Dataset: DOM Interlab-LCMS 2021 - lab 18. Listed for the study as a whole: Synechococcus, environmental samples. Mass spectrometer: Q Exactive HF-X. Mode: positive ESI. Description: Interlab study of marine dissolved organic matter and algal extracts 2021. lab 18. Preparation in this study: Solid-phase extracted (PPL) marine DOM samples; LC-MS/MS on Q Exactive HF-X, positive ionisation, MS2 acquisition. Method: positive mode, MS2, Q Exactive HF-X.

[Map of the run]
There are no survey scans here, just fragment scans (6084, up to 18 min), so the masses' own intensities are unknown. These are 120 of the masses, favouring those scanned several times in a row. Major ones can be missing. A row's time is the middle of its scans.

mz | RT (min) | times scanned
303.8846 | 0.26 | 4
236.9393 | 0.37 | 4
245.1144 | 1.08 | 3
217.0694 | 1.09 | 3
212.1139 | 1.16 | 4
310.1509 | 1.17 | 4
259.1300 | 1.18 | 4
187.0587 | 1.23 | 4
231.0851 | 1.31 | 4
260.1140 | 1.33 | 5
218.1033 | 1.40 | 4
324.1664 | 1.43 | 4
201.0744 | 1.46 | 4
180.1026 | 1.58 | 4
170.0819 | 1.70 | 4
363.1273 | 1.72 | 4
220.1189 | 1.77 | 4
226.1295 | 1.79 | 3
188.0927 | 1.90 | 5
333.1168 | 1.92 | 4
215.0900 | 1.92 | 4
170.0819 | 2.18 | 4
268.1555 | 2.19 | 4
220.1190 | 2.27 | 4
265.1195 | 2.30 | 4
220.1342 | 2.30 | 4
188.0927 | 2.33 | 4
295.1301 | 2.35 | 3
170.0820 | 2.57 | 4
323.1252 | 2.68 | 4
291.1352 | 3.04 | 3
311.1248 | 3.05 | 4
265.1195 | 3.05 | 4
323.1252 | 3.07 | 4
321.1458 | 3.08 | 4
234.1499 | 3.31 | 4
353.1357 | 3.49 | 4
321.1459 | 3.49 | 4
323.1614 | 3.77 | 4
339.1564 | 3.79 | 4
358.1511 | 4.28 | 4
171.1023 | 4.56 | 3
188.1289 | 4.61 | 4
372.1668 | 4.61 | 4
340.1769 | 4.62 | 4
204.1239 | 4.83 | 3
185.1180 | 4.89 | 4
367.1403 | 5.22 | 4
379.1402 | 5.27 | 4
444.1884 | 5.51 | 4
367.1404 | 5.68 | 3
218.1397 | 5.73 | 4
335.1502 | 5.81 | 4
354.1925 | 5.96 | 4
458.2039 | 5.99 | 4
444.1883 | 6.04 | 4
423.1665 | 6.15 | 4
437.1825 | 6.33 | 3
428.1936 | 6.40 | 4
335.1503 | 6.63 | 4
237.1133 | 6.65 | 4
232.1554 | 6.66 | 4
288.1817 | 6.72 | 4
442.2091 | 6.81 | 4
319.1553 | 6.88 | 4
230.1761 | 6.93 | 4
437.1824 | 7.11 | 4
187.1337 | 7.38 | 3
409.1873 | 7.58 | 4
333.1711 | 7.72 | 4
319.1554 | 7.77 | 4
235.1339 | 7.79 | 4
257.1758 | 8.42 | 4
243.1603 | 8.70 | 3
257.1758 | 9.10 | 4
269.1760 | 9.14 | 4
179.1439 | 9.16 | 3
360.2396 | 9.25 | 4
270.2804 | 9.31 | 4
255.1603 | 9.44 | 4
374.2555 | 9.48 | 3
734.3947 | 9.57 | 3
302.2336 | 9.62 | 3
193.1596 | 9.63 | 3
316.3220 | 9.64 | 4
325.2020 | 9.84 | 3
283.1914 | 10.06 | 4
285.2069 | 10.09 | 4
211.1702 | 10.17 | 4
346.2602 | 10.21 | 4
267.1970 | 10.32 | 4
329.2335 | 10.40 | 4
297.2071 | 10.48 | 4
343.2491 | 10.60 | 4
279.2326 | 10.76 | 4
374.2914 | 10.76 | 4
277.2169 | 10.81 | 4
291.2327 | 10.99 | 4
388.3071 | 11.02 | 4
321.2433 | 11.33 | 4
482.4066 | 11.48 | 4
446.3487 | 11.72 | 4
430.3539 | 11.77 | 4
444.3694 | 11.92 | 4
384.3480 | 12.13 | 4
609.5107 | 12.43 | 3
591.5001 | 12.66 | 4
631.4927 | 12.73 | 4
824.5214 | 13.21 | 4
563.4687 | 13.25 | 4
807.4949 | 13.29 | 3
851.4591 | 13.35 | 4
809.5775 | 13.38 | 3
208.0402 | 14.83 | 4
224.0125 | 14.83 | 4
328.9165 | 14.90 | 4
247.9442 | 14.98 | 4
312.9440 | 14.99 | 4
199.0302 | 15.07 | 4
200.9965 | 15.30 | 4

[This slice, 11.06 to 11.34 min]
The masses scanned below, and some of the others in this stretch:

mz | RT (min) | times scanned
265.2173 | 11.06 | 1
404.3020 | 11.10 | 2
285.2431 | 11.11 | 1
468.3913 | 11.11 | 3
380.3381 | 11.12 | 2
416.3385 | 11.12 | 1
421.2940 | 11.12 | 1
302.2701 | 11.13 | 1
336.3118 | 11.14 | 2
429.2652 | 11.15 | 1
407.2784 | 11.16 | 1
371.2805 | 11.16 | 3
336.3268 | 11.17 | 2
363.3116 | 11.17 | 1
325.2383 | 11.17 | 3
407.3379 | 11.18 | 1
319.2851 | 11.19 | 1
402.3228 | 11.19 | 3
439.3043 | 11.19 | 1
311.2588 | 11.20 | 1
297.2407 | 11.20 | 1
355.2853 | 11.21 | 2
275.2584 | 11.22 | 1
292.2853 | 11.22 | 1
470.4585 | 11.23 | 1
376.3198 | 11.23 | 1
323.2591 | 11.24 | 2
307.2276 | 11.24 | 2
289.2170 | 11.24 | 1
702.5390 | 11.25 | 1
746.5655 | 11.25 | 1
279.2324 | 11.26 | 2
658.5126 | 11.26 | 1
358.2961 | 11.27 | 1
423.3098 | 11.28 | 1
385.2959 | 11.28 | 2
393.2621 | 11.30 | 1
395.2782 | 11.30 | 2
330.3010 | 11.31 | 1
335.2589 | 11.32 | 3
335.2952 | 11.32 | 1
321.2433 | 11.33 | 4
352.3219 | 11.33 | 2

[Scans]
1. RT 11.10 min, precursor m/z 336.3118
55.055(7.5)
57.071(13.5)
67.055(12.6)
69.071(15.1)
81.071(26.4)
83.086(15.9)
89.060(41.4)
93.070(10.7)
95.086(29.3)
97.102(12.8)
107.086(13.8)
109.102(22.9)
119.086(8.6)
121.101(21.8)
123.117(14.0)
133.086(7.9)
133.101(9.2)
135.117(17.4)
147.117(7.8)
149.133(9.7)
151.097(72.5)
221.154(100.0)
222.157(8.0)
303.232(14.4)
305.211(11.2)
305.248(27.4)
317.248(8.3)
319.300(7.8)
C18H42NO4+; most likely C18H38O4 as [M+NH4]+. No structure assigned. Confidence 0.76.
Structure candidates for C18H38O4 [M+NH4]+, most likely first: Triethylene Glycol Monododecyl Ether, CCCCCCCCCCCCOCCOCCOCCO 0.10; other 0.90
Peak formulas, by exact mass: 55.055 C4H7+; 57.071 C4H9+; 67.055 C5H7+; 69.071 C5H9+; 81.071 C6H9+; 83.086 C6H11+; 93.070 C7H9+; 95.086 C7H11+; 97.102 C7H13+; 107.086 C8H11+; 109.102 C8H13+; 119.086 C9H11+; 121.101 C9H13+; 123.117 C9H15+; 133.101 C10H13+; 135.117 C10H15+; 147.117 C11H15+; 149.133 C11H17+; 151.097 C6H15O4+

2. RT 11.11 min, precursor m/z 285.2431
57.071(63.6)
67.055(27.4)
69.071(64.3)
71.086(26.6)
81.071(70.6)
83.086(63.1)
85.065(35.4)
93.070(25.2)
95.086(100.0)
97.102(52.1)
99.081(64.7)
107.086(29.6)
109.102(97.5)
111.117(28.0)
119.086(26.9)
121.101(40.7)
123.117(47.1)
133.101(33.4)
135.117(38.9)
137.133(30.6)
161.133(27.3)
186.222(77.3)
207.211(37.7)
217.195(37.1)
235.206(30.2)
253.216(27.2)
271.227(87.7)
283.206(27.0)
C17H33O3+; most likely C17H32O3 as [M+H]+. No structure assigned. Confidence 0.88.
Structure candidates for C17H32O3 [M+H]+, most likely first: methyl 12-oxohexadecanoate, CCCCC(=O)CCCCCCCCCCC(=O)OC 0.08; methyl 11-oxohexadecanoate, CCCCCC(=O)CCCCCCCCCC(=O)OC 0.03; other 0.89
Peak formulas, by exact mass: 57.071 C4H9+; 67.055 C5H7+; 69.071 C5H9+; 71.086 C5H11+; 81.071 C6H9+; 83.086 C6H11+; 85.065 C5H9O+; 93.070 C7H9+; 95.086 C7H11+; 97.102 C7H13+; 99.081 C6H11O+; 107.086 C8H11+; 109.102 C8H13+; 111.117 C8H15+; 119.086 C9H11+; 121.101 C9H13+; 123.117 C9H15+; 133.101 C10H13+; 135.117 C10H15+; 137.133 C10H17+; 207.211 C15H27+ loss of C2H6O3; 217.195 C16H25+; 235.206 C16H27O+; 253.216 C16H29O2+ loss of CH4O; 271.227 C16H31O3+ loss of CH2

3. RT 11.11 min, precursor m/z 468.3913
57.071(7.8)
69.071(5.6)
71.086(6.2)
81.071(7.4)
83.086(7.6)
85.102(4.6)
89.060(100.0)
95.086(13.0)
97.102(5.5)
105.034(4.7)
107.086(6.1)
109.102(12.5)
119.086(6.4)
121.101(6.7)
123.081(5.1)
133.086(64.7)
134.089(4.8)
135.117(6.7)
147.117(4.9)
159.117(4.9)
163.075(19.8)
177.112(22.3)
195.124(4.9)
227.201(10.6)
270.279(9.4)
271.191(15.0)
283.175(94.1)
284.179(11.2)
C24H54NO7+; most likely C24H50O7 as [M+NH4]+. No structure assigned. Confidence 0.78.
Structure candidates for C24H50O7 [M+NH4]+, most likely first: Hexaethylene glycol monododecyl ether, CCCCCCCCCCCCOCCOCCOCCOCCOCCOCCO 0.38; CCCCCCCCCCC(C)OCCOCCOCCOCCOCCOCCO (in silico) 0.05; other 0.57
Peak formulas, by exact mass: 57.071 C4H9+; 69.071 C5H9+; 71.086 C5H11+; 81.071 C6H9+; 83.086 C6H11+; 85.102 C6H13+; 95.086 C7H11+; 97.102 C7H13+; 105.034 C7H5O+; 107.086 C8H11+; 109.102 C8H13+; 119.086 C9H11+; 121.101 C9H13+; 123.081 C8H11O+; 135.117 C10H15+; 147.117 C11H15+; 159.117 C12H15+; 163.075 C10H11O2+; 195.124 C8H19O5+; 227.201 C14H27O2+; 283.175 C12H27O7+

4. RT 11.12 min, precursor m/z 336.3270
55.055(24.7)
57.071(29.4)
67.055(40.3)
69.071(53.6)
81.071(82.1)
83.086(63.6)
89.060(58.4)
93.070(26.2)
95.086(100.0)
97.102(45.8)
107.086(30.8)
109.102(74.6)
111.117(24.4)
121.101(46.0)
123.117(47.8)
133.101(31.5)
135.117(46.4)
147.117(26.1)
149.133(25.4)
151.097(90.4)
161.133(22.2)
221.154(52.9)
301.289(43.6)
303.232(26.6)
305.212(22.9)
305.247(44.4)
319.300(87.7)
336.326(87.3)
Best ion formula, uncertain: C22H42NO+. Confidence 0.87.
Peak formulas, by exact mass: 55.055 C4H7+; 57.071 C4H9+; 67.055 C5H7+; 69.071 C5H9+; 81.071 C6H9+; 83.086 C6H11+; 93.070 C7H9+; 95.086 C7H11+; 97.102 C7H13+; 107.086 C8H11+; 109.102 C8H13+; 111.117 C8H15+; 121.101 C9H13+; 123.117 C9H15+; 133.101 C10H13+; 135.117 C10H15+; 147.117 C11H15+; 149.133 C11H17+; 161.133 C12H17+; 301.289 C22H37+ loss of H2O + NH3; 319.300 C22H39O+ loss of NH3; 336.326 C22H42NO+ precursor

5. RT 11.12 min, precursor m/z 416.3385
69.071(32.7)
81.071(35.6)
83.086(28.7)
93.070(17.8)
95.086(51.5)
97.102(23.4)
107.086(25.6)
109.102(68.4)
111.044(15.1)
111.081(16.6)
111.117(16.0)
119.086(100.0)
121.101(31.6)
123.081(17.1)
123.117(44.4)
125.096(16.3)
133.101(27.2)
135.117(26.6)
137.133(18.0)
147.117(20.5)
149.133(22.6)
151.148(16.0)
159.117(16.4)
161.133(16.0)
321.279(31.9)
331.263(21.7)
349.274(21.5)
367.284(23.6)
C23H46NO5+; most likely C23H42O5 as [M+NH4]+. No structure assigned. Confidence 0.80.
Peak formulas, by exact mass: 69.071 C5H9+; 81.071 C6H9+; 83.086 C6H11+; 93.070 C7H9+; 95.086 C7H11+; 97.102 C7H13+; 107.086 C8H11+; 109.102 C8H13+; 111.044 C6H7O2+; 111.081 C7H11O+; 111.117 C8H15+; 119.086 C9H11+; 121.101 C9H13+; 123.081 C8H11O+; 123.117 C9H15+; 125.096 C8H13O+; 133.101 C10H13+; 135.117 C10H15+; 137.133 C10H17+; 147.117 C11H15+; 149.133 C11H17+; 151.148 C11H19+; 159.117 C12H15+; 161.133 C12H17+; 321.279 C21H37O2+; 331.263 C22H35O2+; 349.274 C22H37O3+; 367.284 C22H39O4+

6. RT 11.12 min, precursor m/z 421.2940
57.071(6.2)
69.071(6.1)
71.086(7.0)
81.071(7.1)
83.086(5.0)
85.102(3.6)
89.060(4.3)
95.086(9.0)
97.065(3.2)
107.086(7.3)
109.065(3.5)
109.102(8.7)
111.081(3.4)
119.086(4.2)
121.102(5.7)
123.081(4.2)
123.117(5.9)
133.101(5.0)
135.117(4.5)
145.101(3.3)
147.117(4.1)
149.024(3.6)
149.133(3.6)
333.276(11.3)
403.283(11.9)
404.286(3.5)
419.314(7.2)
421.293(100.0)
Appears at about the same time as scan 5, and the two masses fit one molecule, C23H42O5, as [M+NH4]+ there and [M+Na]+ here. That would make the ion C23H42NaO5+.
Peak formulas, by exact mass: 57.071 C4H9+; 69.071 C5H9+; 71.086 C5H11+; 81.071 C6H9+; 83.086 C6H11+; 85.102 C6H13+; 95.086 C7H11+; 97.065 C6H9O+; 107.086 C8H11+; 109.065 C7H9O+; 109.102 C8H13+; 111.081 C7H11O+; 119.086 C9H11+; 121.102 C9H13+; 123.081 C8H11O+; 123.117 C9H15+; 133.101 C10H13+; 135.117 C10H15+; 145.101 C11H13+; 147.117 C11H15+; 149.133 C11H17+; 333.276 C20H38NaO2+ loss of C3H4O3; 403.283 C23H40NaO4+ loss of H2O; 421.293 C23H42NaO5+ precursor

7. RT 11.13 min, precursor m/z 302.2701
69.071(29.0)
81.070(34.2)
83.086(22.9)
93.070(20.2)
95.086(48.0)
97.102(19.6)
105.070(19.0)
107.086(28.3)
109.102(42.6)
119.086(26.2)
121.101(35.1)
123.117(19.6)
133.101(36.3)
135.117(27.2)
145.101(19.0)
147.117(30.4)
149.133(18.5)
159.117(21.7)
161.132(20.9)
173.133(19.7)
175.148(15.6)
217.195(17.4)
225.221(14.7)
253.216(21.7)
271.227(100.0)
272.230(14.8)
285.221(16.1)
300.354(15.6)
Appears at about the same time as scan 2, and the two masses fit one molecule, C17H32O3, as [M+H]+ there and [M+NH4]+ here. That would make the ion C17H36NO3+.
Peak formulas, by exact mass: 69.071 C5H9+; 81.070 C6H9+; 83.086 C6H11+; 93.070 C7H9+; 95.086 C7H11+; 97.102 C7H13+; 105.070 C8H9+; 107.086 C8H11+; 109.102 C8H13+; 119.086 C9H11+; 121.101 C9H13+; 123.117 C9H15+; 133.101 C10H13+; 135.117 C10H15+; 145.101 C11H13+; 147.117 C11H15+; 149.133 C11H17+; 159.117 C12H15+; 161.132 C12H17+; 217.195 C16H25+; 225.221 C15H29O+ loss of C2H7NO2; 253.216 C16H29O2+; 271.227 C16H31O3+ loss of CH5N

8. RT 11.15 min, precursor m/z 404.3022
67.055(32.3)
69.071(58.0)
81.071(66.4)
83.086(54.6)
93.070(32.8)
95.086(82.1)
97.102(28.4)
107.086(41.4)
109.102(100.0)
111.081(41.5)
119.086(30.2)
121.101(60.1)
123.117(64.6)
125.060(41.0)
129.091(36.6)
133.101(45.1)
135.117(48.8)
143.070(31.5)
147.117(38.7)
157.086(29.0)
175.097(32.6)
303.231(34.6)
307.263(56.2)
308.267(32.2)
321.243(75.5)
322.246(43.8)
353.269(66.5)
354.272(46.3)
Best ion formula, uncertain: C21H42NO6+. Confidence 0.60.
Peak formulas, by exact mass: 67.055 C5H7+; 69.071 C5H9+; 81.071 C6H9+; 83.086 C6H11+; 93.070 C7H9+; 95.086 C7H11+; 97.102 C7H13+; 107.086 C8H11+; 109.102 C8H13+; 111.081 C7H11O+; 119.086 C9H11+; 121.101 C9H13+; 123.117 C9H15+; 125.060 C7H9O2+; 129.091 C7H13O2+; 133.101 C10H13+; 135.117 C10H15+; 143.070 C7H11O3+; 147.117 C11H15+; 157.086 C8H13O3+; 175.097 C8H15O4+; 303.231 C20H31O2+; 307.263 C20H35O2+; 321.243 C20H33O3+

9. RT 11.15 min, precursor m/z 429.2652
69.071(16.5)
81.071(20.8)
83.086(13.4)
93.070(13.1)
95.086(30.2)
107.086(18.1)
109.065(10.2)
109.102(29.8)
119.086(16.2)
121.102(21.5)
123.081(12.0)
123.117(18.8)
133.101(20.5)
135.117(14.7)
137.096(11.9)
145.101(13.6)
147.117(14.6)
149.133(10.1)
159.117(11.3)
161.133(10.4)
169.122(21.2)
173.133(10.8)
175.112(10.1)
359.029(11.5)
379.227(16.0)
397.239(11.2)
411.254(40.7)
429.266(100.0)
Composition C26H37O5+; not identified further. Confidence 0.94.
Peak formulas, by exact mass: 69.071 C5H9+; 81.071 C6H9+; 83.086 C6H11+; 93.070 C7H9+; 95.086 C7H11+; 107.086 C8H11+; 109.065 C7H9O+; 109.102 C8H13+; 119.086 C9H11+; 121.102 C9H13+; 123.081 C8H11O+; 123.117 C9H15+; 133.101 C10H13+; 135.117 C10H15+; 137.096 C9H13O+; 145.101 C11H13+; 147.117 C11H15+; 149.133 C11H17+; 159.117 C12H15+; 161.133 C12H17+; 169.122 C10H17O2+; 173.133 C13H17+; 175.112 C12H15O+; 379.227 C25H31O3+; 397.239 C25H33O4+ loss of CH4O; 411.254 C26H35O4+ loss of H2O; 429.266 C26H37O5+ precursor

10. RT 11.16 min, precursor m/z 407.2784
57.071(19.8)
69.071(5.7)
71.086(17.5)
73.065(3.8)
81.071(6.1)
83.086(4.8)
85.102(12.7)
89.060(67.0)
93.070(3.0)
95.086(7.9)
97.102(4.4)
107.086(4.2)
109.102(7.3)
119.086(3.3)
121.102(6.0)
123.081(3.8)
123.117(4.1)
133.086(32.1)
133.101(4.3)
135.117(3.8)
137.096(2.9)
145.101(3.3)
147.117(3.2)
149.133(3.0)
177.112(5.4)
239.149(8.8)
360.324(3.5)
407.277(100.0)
C22H40NaO5+; most likely C22H40O5 as [M+Na]+. No structure assigned. Another ion of the same compound would help confirm this. Confidence 0.81.
Peak formulas, by exact mass: 57.071 C4H9+; 69.071 C5H9+; 71.086 C5H11+; 73.065 C4H9O+; 81.071 C6H9+; 83.086 C6H11+; 85.102 C6H13+; 93.070 C7H9+; 95.086 C7H11+; 97.102 C7H13+; 107.086 C8H11+; 109.102 C8H13+; 119.086 C9H11+; 121.102 C9H13+; 123.081 C8H11O+; 123.117 C9H15+; 133.101 C10H13+; 135.117 C10H15+; 137.096 C9H13O+; 145.101 C11H13+; 147.117 C11H15+; 149.133 C11H17+; 407.277 C22H40NaO5+ precursor

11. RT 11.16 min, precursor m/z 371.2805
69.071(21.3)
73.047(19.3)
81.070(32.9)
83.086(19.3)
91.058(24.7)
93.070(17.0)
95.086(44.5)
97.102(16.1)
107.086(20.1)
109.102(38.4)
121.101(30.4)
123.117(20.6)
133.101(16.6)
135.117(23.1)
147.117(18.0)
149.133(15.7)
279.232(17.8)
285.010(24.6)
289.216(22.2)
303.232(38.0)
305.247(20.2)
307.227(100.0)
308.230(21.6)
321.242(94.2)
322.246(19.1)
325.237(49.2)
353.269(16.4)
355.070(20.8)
C21H39O5+; most likely C21H38O5 as [M+H]+. No structure assigned. Confidence 0.72.
Peak formulas, by exact mass: 69.071 C5H9+; 81.070 C6H9+; 83.086 C6H11+; 93.070 C7H9+; 95.086 C7H11+; 97.102 C7H13+; 107.086 C8H11+; 109.102 C8H13+; 121.101 C9H13+; 123.117 C9H15+; 133.101 C10H13+; 135.117 C10H15+; 147.117 C11H15+; 149.133 C11H17+; 279.232 C18H31O2+ loss of C3H8O3; 289.216 C19H29O2+; 303.232 C20H31O2+; 305.247 C20H33O2+; 307.227 C19H31O3+; 321.242 C20H33O3+; 325.237 C19H33O4+ loss of C2H6O; 353.269 C21H37O4+ loss of H2O

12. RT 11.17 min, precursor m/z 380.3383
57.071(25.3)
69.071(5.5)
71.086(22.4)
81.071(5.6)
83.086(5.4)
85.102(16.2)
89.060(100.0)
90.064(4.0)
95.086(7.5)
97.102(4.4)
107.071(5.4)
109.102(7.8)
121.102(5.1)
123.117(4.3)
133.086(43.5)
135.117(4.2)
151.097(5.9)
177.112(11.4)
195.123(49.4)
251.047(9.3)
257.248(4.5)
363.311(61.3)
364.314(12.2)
[M+NH4]+ of C20H42O5; probably 3,6,9,12-Tetraoxatetracosan-1-ol, CCCCCCCCCCCCOCCOCCOCCOCCO or a near isomer. Confidence 0.79.
Peak formulas, by exact mass: 57.071 C4H9+; 69.071 C5H9+; 71.086 C5H11+; 81.071 C6H9+; 83.086 C6H11+; 85.102 C6H13+; 95.086 C7H11+; 97.102 C7H13+; 107.071 C4H11O3+; 109.102 C8H13+; 121.102 C9H13+; 123.117 C9H15+; 135.117 C10H15+; 151.097 C6H15O4+; 195.123 C8H19O5+; 363.311 C20H43O5+ loss of NH3

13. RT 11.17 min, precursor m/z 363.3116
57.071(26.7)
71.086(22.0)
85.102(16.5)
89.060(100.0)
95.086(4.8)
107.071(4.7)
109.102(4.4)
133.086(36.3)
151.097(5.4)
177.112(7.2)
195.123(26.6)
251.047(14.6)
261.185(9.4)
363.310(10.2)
Comes out with scan 12, and the two masses fit one molecule, C20H42O5, as [M+NH4]+ there and [M+H]+ here. Formula C20H42O5, ion [M+H]+. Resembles 3,6,9,12-Tetraoxatetracosan-1-ol (CCCCCCCCCCCCOCCOCCOCCOCCO) but not peak for peak; possibly an isomer. Chain isomers are possible.
Peak formulas, by exact mass: 57.071 C4H9+; 71.086 C5H11+; 85.102 C6H13+; 107.071 C4H11O3+; 151.097 C6H15O4+; 195.123 C8H19O5+; 363.310 C20H43O5+ precursor

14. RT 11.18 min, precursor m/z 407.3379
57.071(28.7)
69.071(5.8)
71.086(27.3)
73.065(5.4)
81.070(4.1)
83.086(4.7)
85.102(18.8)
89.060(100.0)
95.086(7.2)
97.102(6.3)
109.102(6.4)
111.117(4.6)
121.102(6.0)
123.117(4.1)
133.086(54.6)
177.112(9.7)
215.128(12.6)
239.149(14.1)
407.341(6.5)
Formula C22H46O6, ion [M+H]+. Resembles Laureth-5 (CCCCCCCCCCCCOCCOCCOCCOCCOCCO) but not peak for peak; possibly an isomer. The spectrum does not place double bonds or branches.
Peak formulas, by exact mass: 57.071 C4H9+; 69.071 C5H9+; 71.086 C5H11+; 73.065 C4H9O+; 83.086 C6H11+; 85.102 C6H13+; 97.102 C7H13+; 111.117 C8H15+; 239.149 C10H23O6+; 407.341 C22H47O6+ precursor

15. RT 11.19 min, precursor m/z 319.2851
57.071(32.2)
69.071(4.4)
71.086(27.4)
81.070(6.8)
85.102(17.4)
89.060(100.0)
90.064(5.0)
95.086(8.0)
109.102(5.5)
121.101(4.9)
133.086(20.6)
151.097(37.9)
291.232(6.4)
Comes out with scan 1, and the two masses fit one molecule, C18H38O4, as [M+NH4]+ there and [M+H]+ here. Tentative: Triethylene Glycol Monododecyl Ether (C18H38O4, [M+H]+), C(CCC)CCCCCCCCOCCOCCOCCO, or a close isomer. Chain isomers are possible.
Peak formulas, by exact mass: 57.071 C4H9+; 71.086 C5H11+; 85.102 C6H13+; 151.097 C6H15O4+

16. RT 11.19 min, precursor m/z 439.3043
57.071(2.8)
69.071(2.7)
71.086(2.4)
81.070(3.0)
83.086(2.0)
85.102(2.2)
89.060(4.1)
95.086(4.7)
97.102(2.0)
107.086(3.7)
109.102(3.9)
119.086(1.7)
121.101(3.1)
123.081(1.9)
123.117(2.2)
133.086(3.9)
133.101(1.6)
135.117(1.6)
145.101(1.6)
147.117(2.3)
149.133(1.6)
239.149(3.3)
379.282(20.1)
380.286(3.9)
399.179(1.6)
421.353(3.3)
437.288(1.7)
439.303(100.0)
Tentative formulas, best first: C20H43N2O8+ 0.09. Mass differences fit C2H4O2 to 379.282. Low-mass fragments fit 149.133 C11H17+, 147.117 C11H15+, 145.101 C11H13+, 135.117 C10H15+, 133.101 C10H13+, 123.117 C9H15+, 121.101 C9H13+, 119.086 C9H11+, 109.102 C8H13+, 107.086 C8H11+, 97.102 C7H13+, 95.086 C7H11+, 89.060 C4H9O2+, 85.102 C6H13+, 83.086 C6H11+, 81.070 C6H9+, 71.086 C5H11+, 69.071 C5H9+, 57.071 C4H9+. Often a marker: 89.060 (polyethylene glycol unit); isomers are possible.

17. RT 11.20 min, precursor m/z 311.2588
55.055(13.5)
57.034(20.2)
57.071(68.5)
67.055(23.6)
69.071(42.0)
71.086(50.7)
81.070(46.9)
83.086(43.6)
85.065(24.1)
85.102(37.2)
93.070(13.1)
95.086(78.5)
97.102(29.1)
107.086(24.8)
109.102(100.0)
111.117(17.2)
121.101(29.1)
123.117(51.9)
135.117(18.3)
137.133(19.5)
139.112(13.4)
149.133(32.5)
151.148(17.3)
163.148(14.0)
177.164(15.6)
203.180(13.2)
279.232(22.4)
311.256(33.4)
Composition C19H35O3+; not identified further. Confidence 1.00.
Peak formulas, by exact mass: 55.055 C4H7+; 57.034 C3H5O+; 57.071 C4H9+; 67.055 C5H7+; 69.071 C5H9+; 71.086 C5H11+; 81.070 C6H9+; 83.086 C6H11+; 85.065 C5H9O+; 85.102 C6H13+; 93.070 C7H9+; 95.086 C7H11+; 97.102 C7H13+; 107.086 C8H11+; 109.102 C8H13+; 111.117 C8H15+; 121.101 C9H13+; 123.117 C9H15+; 135.117 C10H15+; 137.133 C10H17+; 139.112 C9H15O+; 149.133 C11H17+; 151.148 C11H19+; 163.148 C12H19+; 177.164 C13H21+; 279.232 C18H31O2+ loss of CH4O; 311.256 C19H35O3+ precursor

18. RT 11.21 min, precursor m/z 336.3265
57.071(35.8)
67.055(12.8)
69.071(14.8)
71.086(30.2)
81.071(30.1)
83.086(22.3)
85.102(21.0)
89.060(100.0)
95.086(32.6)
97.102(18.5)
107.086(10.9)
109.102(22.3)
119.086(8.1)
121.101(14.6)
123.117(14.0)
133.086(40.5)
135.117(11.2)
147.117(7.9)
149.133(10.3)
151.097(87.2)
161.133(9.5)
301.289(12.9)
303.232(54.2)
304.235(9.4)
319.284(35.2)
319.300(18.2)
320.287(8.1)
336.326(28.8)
Composition C22H42NO+; not identified further. A better scan would help confirm this. Confidence 0.91.
Peak formulas, by exact mass: 57.071 C4H9+; 67.055 C5H7+; 69.071 C5H9+; 71.086 C5H11+; 81.071 C6H9+; 83.086 C6H11+; 85.102 C6H13+; 95.086 C7H11+; 97.102 C7H13+; 107.086 C8H11+; 109.102 C8H13+; 119.086 C9H11+; 121.101 C9H13+; 123.117 C9H15+; 135.117 C10H15+; 147.117 C11H15+; 149.133 C11H17+; 161.133 C12H17+; 301.289 C22H37+ loss of H2O + NH3; 319.300 C22H39O+ loss of NH3; 336.326 C22H42NO+ precursor

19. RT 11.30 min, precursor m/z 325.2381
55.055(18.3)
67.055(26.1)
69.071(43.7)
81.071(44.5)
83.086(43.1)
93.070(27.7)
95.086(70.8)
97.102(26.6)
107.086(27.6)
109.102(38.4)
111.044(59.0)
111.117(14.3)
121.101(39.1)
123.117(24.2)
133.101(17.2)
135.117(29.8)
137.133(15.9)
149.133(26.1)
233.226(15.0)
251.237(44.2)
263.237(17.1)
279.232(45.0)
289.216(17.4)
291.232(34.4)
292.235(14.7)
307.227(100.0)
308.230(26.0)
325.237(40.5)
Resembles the [M+H-H2O]+ spectrum of FA 18:1;O2 (m/z 297.2424); the precursor differs by +CO. That gives C19H33O4+. Treat the relationship as a lead only.
Peak formulas, by exact mass: 55.055 C4H7+; 67.055 C5H7+; 69.071 C5H9+; 81.071 C6H9+; 83.086 C6H11+; 93.070 C7H9+; 95.086 C7H11+; 97.102 C7H13+; 107.086 C8H11+; 109.102 C8H13+; 111.044 C6H7O2+; 111.117 C8H15+; 121.101 C9H13+; 123.117 C9H15+; 133.101 C10H13+; 135.117 C10H15+; 137.133 C10H17+; 149.133 C11H17+; 279.232 C18H31O2+ loss of CH2O2; 289.216 C19H29O2+ loss of 2 H2O; 307.227 C19H31O3+ loss of H2O; 325.237 C19H33O4+ precursor

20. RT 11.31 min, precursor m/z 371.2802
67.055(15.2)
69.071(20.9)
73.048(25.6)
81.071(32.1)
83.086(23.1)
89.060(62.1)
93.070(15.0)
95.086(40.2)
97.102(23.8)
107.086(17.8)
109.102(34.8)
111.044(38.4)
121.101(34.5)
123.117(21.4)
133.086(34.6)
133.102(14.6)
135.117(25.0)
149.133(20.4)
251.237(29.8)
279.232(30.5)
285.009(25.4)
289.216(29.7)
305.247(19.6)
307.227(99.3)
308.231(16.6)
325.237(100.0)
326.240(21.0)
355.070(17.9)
C21H39O5+; most likely C21H38O5 as [M+H]+. No structure assigned. Confidence 0.77.
Peak formulas, by exact mass: 67.055 C5H7+; 69.071 C5H9+; 81.071 C6H9+; 83.086 C6H11+; 93.070 C7H9+; 95.086 C7H11+; 97.102 C7H13+; 107.086 C8H11+; 109.102 C8H13+; 111.044 C6H7O2+; 121.101 C9H13+; 123.117 C9H15+; 133.102 C10H13+; 135.117 C10H15+; 149.133 C11H17+; 251.237 C17H31O+; 279.232 C18H31O2+ loss of C3H8O3; 289.216 C19H29O2+; 305.247 C20H33O2+; 307.227 C19H31O3+; 325.237 C19H33O4+ loss of C2H6O

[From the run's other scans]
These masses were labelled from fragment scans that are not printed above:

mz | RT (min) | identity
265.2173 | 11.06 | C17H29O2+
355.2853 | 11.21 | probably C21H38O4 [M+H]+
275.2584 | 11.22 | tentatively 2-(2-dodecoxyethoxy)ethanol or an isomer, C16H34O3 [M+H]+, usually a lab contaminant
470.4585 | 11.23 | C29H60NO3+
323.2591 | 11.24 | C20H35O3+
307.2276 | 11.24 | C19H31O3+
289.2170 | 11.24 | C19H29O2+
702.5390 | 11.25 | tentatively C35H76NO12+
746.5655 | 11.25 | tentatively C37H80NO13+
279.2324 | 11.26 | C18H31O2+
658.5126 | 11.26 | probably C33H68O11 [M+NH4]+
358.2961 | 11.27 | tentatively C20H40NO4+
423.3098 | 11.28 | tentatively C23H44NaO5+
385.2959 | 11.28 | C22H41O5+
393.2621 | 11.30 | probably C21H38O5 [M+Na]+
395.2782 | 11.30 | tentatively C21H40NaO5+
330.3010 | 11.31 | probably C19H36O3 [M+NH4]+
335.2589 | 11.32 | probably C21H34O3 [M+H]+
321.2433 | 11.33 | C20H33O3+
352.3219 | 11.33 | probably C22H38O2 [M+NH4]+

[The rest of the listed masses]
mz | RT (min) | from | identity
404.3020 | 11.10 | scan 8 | tentatively C21H42NO6+
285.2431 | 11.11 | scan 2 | probably C17H32O3 [M+H]+
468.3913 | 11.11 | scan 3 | probably C24H50O7 [M+NH4]+, in a PEG-type series, so probably a contaminant
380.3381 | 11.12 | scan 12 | likely 3,6,9,12-Tetraoxatetracosan-1-ol or an isomer, C20H42O5 [M+NH4]+, usually a lab contaminant
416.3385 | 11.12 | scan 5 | probably C23H42O5 [M+NH4]+
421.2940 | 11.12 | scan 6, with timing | probably [M+Na]+ of the molecule that gives 416.3385 (C23H42O5)
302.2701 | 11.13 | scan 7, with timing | probably [M+NH4]+ of the molecule that gives 285.2431 (C17H32O3)
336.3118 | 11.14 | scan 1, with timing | probably [M+NH4]+ of the molecule that gives 319.2851 (tentatively Triethylene Glycol Monododecyl Ether or an isomer), usually a lab contaminant
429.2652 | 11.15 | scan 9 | C26H37O5+
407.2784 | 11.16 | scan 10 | probably C22H40O5 [M+Na]+
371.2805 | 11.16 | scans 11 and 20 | probably C21H38O5 [M+H]+
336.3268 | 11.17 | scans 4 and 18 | tentatively C22H42NO+
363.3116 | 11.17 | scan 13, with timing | probably [M+H]+ of the molecule that gives 380.3381 (likely 3,6,9,12-Tetraoxatetracosan-1-ol or an isomer), usually a lab contaminant
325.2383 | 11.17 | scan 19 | C19H33O4+
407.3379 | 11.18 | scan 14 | tentatively Laureth-5 or an isomer, C22H46O6 [M+H]+, usually a lab contaminant
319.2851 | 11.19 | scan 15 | tentatively Triethylene Glycol Monododecyl Ether or an isomer, C18H38O4 [M+H]+, usually a lab contaminant
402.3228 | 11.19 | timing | probably [M+NH4]+ of the molecule that gives 407.2784 (C22H40O5)
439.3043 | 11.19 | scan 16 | unassigned
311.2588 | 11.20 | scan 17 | C19H35O3+
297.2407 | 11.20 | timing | probably [M+Na]+ of the molecule that gives 275.2584 (tentatively 2-(2-dodecoxyethoxy)ethanol or an isomer), usually a lab contaminant
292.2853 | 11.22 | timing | probably [M+NH4]+ of the molecule that gives 275.2584 (tentatively 2-(2-dodecoxyethoxy)ethanol or an isomer), usually a lab contaminant
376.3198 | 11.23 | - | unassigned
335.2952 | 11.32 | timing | probably [M+H]+ of the molecule that gives 352.3219 (C22H38O2)

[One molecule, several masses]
- At 11.11 min, 2 masses probably come from one molecule, C17H32O3: 285.2431 [M+H]+ and 302.2701 [M+NH4]+.
- At 11.12 min, 2 masses probably come from one molecule, likely 3,6,9,12-Tetraoxatetracosan-1-ol or an isomer (C20H42O5), usually a lab contaminant: 380.3381 [M+NH4]+ and 363.3116 [M+H]+.
- At 11.12 min, 2 masses probably come from one molecule, C23H42O5: 416.3385 [M+NH4]+ and 421.2940 [M+Na]+.
- At 11.16 min, 2 masses probably come from one molecule, C22H40O5: 407.2784 [M+Na]+ and 402.3228 [M+NH4]+.
- At 11.19 min, 2 masses probably come from one molecule, tentatively Triethylene Glycol Monododecyl Ether or an isomer (C18H38O4), usually a lab contaminant: 319.2851 [M+H]+ and 336.3118 [M+NH4]+.
- At 11.22 min, 3 masses probably come from one molecule, tentatively 2-(2-dodecoxyethoxy)ethanol or an isomer (C16H34O3), usually a lab contaminant: 275.2584 [M+H]+, 297.2407 [M+Na]+ and 292.2853 [M+NH4]+.
- At 11.33 min, 2 masses probably come from one molecule, C22H38O2: 352.3219 [M+NH4]+ and 335.2952 [M+H]+.